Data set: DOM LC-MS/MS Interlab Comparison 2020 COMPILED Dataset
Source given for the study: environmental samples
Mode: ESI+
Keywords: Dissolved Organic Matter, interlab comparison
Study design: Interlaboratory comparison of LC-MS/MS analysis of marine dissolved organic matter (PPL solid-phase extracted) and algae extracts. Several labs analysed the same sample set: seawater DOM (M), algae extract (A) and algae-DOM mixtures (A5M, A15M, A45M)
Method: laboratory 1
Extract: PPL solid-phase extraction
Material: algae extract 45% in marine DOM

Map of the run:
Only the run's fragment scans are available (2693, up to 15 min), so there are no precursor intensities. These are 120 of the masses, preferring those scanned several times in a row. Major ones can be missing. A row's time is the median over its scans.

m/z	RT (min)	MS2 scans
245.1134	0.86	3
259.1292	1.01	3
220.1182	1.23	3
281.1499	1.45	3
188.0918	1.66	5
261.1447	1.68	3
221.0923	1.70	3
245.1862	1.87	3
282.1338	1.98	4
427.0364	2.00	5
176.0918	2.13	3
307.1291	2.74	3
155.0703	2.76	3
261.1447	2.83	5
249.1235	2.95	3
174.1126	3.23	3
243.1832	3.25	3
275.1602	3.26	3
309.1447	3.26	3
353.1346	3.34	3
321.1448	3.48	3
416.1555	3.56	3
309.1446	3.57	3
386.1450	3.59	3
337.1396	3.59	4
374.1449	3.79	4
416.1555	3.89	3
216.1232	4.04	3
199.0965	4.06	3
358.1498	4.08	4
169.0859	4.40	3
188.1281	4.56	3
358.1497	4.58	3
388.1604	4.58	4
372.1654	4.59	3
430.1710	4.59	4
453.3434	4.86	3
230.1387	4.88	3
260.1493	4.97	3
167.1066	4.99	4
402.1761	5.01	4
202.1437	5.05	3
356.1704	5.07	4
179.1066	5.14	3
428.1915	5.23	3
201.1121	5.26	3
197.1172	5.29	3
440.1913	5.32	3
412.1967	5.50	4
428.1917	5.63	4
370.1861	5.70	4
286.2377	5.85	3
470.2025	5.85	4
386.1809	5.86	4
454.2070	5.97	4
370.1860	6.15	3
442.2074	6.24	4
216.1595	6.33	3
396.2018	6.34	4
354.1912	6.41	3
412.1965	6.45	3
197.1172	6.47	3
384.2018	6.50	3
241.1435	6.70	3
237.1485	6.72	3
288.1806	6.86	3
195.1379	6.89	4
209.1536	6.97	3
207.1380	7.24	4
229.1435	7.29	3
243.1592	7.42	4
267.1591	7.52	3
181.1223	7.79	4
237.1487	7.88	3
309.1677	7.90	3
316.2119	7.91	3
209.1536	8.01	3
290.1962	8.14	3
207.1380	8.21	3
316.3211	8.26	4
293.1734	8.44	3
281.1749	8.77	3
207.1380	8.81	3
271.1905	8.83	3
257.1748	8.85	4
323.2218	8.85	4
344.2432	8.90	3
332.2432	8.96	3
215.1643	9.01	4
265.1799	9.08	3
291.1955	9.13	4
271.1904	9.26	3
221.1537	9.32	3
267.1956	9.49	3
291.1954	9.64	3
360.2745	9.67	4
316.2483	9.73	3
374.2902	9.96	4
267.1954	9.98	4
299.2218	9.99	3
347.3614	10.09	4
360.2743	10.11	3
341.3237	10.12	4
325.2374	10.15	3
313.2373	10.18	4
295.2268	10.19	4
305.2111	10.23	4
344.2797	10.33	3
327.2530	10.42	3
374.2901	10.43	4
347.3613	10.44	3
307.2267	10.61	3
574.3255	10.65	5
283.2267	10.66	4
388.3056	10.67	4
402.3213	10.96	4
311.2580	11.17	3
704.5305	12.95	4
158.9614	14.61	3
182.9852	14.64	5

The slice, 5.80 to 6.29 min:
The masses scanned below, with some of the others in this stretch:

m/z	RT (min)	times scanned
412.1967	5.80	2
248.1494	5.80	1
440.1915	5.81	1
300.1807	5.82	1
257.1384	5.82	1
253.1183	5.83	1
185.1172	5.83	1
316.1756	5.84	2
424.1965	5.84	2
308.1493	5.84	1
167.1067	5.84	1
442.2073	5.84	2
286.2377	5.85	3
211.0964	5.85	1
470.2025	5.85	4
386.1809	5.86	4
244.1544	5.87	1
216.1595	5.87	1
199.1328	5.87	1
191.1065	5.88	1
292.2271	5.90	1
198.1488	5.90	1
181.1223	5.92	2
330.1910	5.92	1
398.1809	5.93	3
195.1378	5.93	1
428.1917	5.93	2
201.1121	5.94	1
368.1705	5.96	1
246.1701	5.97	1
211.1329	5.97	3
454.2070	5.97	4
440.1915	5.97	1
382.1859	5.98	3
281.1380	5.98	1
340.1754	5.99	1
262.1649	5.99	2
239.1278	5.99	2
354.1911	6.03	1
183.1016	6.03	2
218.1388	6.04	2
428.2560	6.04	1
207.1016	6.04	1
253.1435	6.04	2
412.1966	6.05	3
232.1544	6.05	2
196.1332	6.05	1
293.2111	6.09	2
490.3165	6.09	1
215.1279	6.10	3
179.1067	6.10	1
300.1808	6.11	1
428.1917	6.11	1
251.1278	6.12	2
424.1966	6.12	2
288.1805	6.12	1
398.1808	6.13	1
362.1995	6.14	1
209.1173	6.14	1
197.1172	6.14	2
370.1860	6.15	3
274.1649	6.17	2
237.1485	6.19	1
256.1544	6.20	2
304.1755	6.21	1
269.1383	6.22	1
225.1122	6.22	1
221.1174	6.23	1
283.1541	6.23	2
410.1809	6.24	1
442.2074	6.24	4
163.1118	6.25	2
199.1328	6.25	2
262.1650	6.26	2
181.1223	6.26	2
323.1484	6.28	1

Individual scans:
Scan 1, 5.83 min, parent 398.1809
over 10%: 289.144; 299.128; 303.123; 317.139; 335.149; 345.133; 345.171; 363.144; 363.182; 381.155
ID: Likely formula C19H24O8 ([M+NH4]+, ion C19H28NO8+). (p = 0.98)

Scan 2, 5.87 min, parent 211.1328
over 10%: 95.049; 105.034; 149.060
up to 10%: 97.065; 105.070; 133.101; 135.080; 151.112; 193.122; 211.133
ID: Ion formula C12H19O3+; adduct and structure open. (p = 1.00)

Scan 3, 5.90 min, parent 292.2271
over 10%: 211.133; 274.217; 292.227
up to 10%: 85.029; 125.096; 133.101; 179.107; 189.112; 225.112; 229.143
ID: Fragment formulas: 274.217 C18H28NO+, 179.107 C11H15O2+, 133.101 C10H13+. Ion formula C18H30NO2+; adduct and structure open.

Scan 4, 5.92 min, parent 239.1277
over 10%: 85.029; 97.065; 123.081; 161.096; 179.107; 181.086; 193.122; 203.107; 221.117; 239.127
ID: Assigned product ions: 221.117 C13H17O3+, 97.065 C6H9O+. Ion formula C13H19O4+; adduct and structure open. (p = 0.99)

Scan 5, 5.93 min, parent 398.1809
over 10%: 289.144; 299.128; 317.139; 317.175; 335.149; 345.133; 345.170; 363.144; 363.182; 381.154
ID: Likely formula C19H24O8 ([M+NH4]+, ion C19H28NO8+). (p = 0.98)

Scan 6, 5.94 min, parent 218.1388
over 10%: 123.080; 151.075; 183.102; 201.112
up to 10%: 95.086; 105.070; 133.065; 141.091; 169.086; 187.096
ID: Assigned product ions: 201.112 C10H17O4+, 183.102 C10H15O3+, 151.075 C9H11O2+, 123.080 C8H11O+, 105.070 C8H9+, 95.086 C7H11+. Ion formula C10H20NO4+; adduct and structure open. (p = 1.00)

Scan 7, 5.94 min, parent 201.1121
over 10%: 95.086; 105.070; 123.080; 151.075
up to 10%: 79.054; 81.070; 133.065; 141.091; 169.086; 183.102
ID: Peaks explained: 151.075 C9H11O2+, 123.080 C8H11O+, 105.070 C8H9+. Ion formula C10H17O4+; adduct and structure open. (p = 1.00)

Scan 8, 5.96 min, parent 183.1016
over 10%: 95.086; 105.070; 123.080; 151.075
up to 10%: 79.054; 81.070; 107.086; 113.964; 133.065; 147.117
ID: Ion formula C10H15O3+; adduct and structure open. (p = 0.98)

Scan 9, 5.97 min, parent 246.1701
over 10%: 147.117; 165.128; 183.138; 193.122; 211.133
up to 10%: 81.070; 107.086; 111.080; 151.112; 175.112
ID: Likely formula C12H20O4 ([M+NH4]+, ion C12H24NO4+). (p = 0.99)

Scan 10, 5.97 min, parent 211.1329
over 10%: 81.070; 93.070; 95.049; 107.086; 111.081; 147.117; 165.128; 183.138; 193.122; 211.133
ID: Assigned product ions: 183.138 C11H19O2+, 165.128 C11H17O+, 147.117 C11H15+. Ion formula C12H19O3+; adduct and structure open. Possibly formed in the source. (p = 1.00)

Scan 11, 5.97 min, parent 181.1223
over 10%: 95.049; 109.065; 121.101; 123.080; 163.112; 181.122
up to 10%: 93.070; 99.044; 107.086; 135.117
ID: Peaks explained: 123.080 C8H11O+, 109.065 C7H9O+, 95.049 C6H7O+. Ion formula C11H17O2+; adduct and structure open. (p = 0.99)

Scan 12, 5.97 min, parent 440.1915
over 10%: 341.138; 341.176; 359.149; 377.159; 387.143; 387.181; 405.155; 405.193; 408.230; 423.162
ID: Likely formula C21H26O9 ([M+NH4]+, ion C21H30NO9+). (p = 0.95)

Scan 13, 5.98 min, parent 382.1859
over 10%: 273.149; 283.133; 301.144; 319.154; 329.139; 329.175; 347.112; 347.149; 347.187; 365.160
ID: Ion formula C19H28NO7+; adduct and structure open. (p = 1.00)

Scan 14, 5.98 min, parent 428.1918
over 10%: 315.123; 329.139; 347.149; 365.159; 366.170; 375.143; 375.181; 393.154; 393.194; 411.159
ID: Ion formula C20H30NO9+; adduct and structure open. (p = 1.00)

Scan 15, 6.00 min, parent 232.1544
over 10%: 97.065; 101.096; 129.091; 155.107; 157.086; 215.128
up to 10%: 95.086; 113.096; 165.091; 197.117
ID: Ion formula C11H22NO4+; adduct and structure open. (p = 1.00)

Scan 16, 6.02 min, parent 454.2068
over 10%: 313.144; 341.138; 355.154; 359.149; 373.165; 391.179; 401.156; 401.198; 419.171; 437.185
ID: Likely formula C22H28O9 ([M+NH4]+, ion C22H32NO9+). (p = 0.94)

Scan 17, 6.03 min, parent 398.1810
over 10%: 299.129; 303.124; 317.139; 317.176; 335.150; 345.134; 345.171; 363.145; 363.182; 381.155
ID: Likely formula C19H24O8 ([M+NH4]+, ion C19H28NO8+). (p = 0.98)

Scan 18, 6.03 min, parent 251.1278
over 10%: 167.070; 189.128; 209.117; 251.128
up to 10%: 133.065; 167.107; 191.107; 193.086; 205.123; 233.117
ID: Assigned product ions: 189.128 C13H17O+, 167.070 C9H11O3+. Likely formula C14H18O4 ([M+H]+, ion C14H19O4+). (p = 0.91)

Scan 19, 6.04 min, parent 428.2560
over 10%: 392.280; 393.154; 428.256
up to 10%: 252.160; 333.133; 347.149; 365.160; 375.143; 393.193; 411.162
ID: Mass differences fit HCl to 392.280.

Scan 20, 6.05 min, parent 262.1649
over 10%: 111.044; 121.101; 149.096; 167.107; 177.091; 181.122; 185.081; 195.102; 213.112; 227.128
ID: Likely formula C12H20O5 ([M+NH4]+, ion C12H24NO5+). (p = 0.99)

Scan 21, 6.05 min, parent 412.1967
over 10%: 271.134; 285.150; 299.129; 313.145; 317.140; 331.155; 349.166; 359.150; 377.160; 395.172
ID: Assigned ions: 395.172 C20H27O8+, 377.160 C20H25O7+, 359.150 C20H23O6+. Likely formula C20H26O8 ([M+NH4]+, ion C20H30NO8+). (p = 0.98)

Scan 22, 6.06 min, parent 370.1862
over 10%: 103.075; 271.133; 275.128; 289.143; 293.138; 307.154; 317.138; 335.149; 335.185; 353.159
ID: Assigned ions: 353.159 C18H25O7+, 335.149 C18H23O6+, 317.138 C18H21O5+, 307.154 C17H23O5+, 289.143 C17H21O4+, 103.075 C5H11O2+. Likely formula C18H24O7 ([M+NH4]+, ion C18H28NO7+). (p = 0.98)

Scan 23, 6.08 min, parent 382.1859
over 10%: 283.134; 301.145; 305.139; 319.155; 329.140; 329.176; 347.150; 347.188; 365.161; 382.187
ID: Ion formula C19H28NO7+; adduct and structure open. (p = 1.00)

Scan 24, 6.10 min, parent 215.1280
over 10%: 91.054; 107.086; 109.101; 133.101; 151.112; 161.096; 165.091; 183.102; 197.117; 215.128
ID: Fragments: 151.112 C10H15O+, 133.101 C10H13+, 109.101 C8H13+. Ion formula C11H19O4+; adduct and structure open. (p = 1.00)

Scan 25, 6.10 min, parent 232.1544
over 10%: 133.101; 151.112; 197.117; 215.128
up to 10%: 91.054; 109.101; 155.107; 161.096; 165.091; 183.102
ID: Peaks explained: 215.128 C11H19O4+, 197.117 C11H17O3+, 155.107 C9H15O2+, 151.112 C10H15O+, 133.101 C10H13+, 109.101 C8H13+. Ion formula C11H22NO4+; adduct and structure open. (p = 1.00)

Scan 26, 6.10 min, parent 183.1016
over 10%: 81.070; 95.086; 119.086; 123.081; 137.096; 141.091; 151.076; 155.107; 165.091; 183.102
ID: Ion formula C10H15O3+; adduct and structure open. (p = 1.00)

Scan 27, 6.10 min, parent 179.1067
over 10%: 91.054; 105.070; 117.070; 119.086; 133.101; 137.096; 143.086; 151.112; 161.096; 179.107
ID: Peaks explained: 161.096 C11H13O+, 133.101 C10H13+, 119.086 C9H11+. Ion formula C11H15O2+; adduct and structure open. Possibly formed in the source. (p = 1.00)

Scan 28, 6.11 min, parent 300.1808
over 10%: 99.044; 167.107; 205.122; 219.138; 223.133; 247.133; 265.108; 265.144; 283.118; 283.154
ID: Fragments: 283.154 C15H23O5+, 265.144 C15H21O4+. Likely formula C15H22O5 ([M+NH4]+, ion C15H26NO5+). (p = 0.96)

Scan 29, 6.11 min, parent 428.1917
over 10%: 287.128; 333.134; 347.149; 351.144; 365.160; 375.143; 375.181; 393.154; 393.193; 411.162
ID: Likely formula C20H26O9 ([M+NH4]+, ion C20H30NO9+). (p = 0.96)

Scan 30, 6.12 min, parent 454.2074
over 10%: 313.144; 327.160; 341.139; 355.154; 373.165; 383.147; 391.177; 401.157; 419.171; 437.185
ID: Likely formula C22H28O9 ([M+NH4]+, ion C22H32NO9+). (p = 0.93) Likely class: Prenol lipids.

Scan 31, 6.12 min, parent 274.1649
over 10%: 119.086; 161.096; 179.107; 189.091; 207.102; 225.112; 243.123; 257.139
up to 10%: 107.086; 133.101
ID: Ion formula C13H24NO5+; adduct and structure open. (p = 1.00)

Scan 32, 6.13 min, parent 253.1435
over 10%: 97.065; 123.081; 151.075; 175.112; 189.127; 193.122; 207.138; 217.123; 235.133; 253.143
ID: Ion formula C14H21O4+; adduct and structure open. (p = 1.00)

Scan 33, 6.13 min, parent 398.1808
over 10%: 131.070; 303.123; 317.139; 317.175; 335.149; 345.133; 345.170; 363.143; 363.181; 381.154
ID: Fragment formulas: 381.154 C19H25O8+, 363.143 C19H23O7+, 345.133 C19H21O6+, 335.149 C18H23O6+, 317.139 C18H21O5+, 303.123 C17H19O5+. Likely formula C19H24O8 ([M+NH4]+, ion C19H28NO8+). (p = 0.98)

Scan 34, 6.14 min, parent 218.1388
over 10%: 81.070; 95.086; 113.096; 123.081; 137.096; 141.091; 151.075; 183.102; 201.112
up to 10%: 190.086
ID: Ion formula C10H20NO4+; adduct and structure open. (p = 1.00)

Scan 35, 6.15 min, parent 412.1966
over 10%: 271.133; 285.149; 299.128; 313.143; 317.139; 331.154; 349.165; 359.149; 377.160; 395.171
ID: Likely formula C20H26O8 ([M+NH4]+, ion C20H30NO8+). (p = 0.97)

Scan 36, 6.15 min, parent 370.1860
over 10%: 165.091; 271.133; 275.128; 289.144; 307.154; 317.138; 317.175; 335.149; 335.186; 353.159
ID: Likely formula C18H24O7 ([M+NH4]+, ion C18H28NO7+). (p = 0.97)

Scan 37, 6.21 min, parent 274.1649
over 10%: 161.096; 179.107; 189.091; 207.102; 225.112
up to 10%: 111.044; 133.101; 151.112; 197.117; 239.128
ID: Assigned product ions: 225.112 C12H17O4+, 179.107 C11H15O2+. Ion formula C13H24NO5+; adduct and structure open. (p = 1.00)

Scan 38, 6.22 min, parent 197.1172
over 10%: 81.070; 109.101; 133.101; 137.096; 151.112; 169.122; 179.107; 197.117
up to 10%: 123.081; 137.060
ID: Fragment formulas: 179.107 C11H15O2+, 169.122 C10H17O2+, 109.101 C8H13+. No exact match. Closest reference: Geranic acid, CC(C)=CCCC(C)=CC(=O)O ([M+H-H2O]+ 151.1117), shifted by +46.0055 (+CH2O2). Ion formula C11H17O3+. Treat the relationship as a lead only.

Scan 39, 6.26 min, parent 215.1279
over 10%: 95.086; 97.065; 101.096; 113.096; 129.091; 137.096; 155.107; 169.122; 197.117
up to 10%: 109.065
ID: Ion formula C11H19O4+; adduct and structure open. (p = 0.99)

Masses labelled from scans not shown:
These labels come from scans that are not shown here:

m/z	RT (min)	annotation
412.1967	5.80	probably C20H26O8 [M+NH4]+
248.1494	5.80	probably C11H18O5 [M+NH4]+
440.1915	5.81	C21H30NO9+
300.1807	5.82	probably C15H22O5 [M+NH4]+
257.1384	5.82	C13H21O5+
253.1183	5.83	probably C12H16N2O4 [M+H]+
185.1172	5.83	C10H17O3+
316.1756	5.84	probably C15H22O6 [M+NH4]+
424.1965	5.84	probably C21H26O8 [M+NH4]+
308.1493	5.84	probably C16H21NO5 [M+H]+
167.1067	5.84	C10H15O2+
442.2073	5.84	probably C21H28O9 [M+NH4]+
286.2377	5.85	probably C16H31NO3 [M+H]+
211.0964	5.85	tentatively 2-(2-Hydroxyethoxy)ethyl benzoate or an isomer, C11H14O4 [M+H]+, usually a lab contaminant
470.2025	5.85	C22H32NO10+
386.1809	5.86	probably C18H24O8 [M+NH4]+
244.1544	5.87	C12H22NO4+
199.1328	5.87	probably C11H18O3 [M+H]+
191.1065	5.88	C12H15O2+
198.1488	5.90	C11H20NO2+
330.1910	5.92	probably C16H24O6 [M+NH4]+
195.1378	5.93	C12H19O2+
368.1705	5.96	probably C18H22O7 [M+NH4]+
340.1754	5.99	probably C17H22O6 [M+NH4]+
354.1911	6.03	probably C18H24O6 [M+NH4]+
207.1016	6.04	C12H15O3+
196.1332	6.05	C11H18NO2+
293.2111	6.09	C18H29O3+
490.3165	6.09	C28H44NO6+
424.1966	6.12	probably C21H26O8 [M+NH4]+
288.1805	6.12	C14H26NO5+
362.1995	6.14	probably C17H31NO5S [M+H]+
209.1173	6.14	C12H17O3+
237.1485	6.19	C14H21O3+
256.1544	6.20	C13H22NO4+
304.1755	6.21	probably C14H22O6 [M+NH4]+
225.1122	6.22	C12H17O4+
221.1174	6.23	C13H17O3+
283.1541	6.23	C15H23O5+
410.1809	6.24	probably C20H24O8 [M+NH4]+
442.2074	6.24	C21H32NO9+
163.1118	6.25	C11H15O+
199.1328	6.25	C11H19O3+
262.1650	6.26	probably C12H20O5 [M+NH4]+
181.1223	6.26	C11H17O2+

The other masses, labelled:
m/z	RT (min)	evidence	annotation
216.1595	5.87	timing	probably [M+NH4]+ of the molecule that gives 199.1328 (C11H18O3)
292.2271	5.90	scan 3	probably C18H30NO2+
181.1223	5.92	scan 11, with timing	probably [M+H-H2O]+ of the molecule that gives 199.1328 (C11H18O3)
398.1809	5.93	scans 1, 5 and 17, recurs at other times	probably C19H24O8 [M+NH4]+ (perhaps background, or a peak's tail)
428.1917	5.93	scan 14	C20H30NO9+
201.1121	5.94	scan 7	C10H17O4+
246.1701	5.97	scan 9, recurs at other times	probably C12H20O4 [M+NH4]+ (perhaps background, or a peak's tail)
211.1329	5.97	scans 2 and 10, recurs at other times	C12H19O3+ (perhaps background, or a peak's tail)
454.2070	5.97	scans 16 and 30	probably C22H28O9 [M+NH4]+
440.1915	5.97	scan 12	probably C21H26O9 [M+NH4]+
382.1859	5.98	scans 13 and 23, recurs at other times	C19H28NO7+ (perhaps background, or a peak's tail)
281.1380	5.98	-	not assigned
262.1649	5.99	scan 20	probably C12H20O5 [M+NH4]+
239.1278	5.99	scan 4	C13H19O4+
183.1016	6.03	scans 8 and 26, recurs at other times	C10H15O3+ (perhaps background, or a peak's tail)
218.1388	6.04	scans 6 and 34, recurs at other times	C10H20NO4+ (perhaps background, or a peak's tail)
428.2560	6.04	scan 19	not assigned
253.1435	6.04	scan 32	C14H21O4+
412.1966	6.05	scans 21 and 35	probably C20H26O8 [M+NH4]+
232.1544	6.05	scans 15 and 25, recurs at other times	C11H22NO4+ (perhaps background, or a peak's tail)
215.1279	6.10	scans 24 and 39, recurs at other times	C11H19O4+ (perhaps background, or a peak's tail)
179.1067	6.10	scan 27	C11H15O2+
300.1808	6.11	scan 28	probably C15H22O5 [M+NH4]+
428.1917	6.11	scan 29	probably C20H26O9 [M+NH4]+
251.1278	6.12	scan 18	probably C14H18O4 [M+H]+
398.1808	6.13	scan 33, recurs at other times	probably C19H24O8 [M+NH4]+ (perhaps background, or a peak's tail)
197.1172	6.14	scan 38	C11H17O3+
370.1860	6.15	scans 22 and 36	probably C18H24O7 [M+NH4]+
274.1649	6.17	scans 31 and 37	C13H24NO5+
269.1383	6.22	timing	probably [M+H-H2O]+ of the molecule that gives 304.1755 (C14H22O6)
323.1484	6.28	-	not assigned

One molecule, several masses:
- At 5.87 min, 3 masses probably come from one molecule, C11H18O3: 199.1328 [M+H]+, 216.1595 [M+NH4]+ and 181.1223 [M+H-H2O]+.
- At 6.21 min, 2 masses probably come from one molecule, C14H22O6: 304.1755 [M+NH4]+ and 269.1383 [M+H-H2O]+.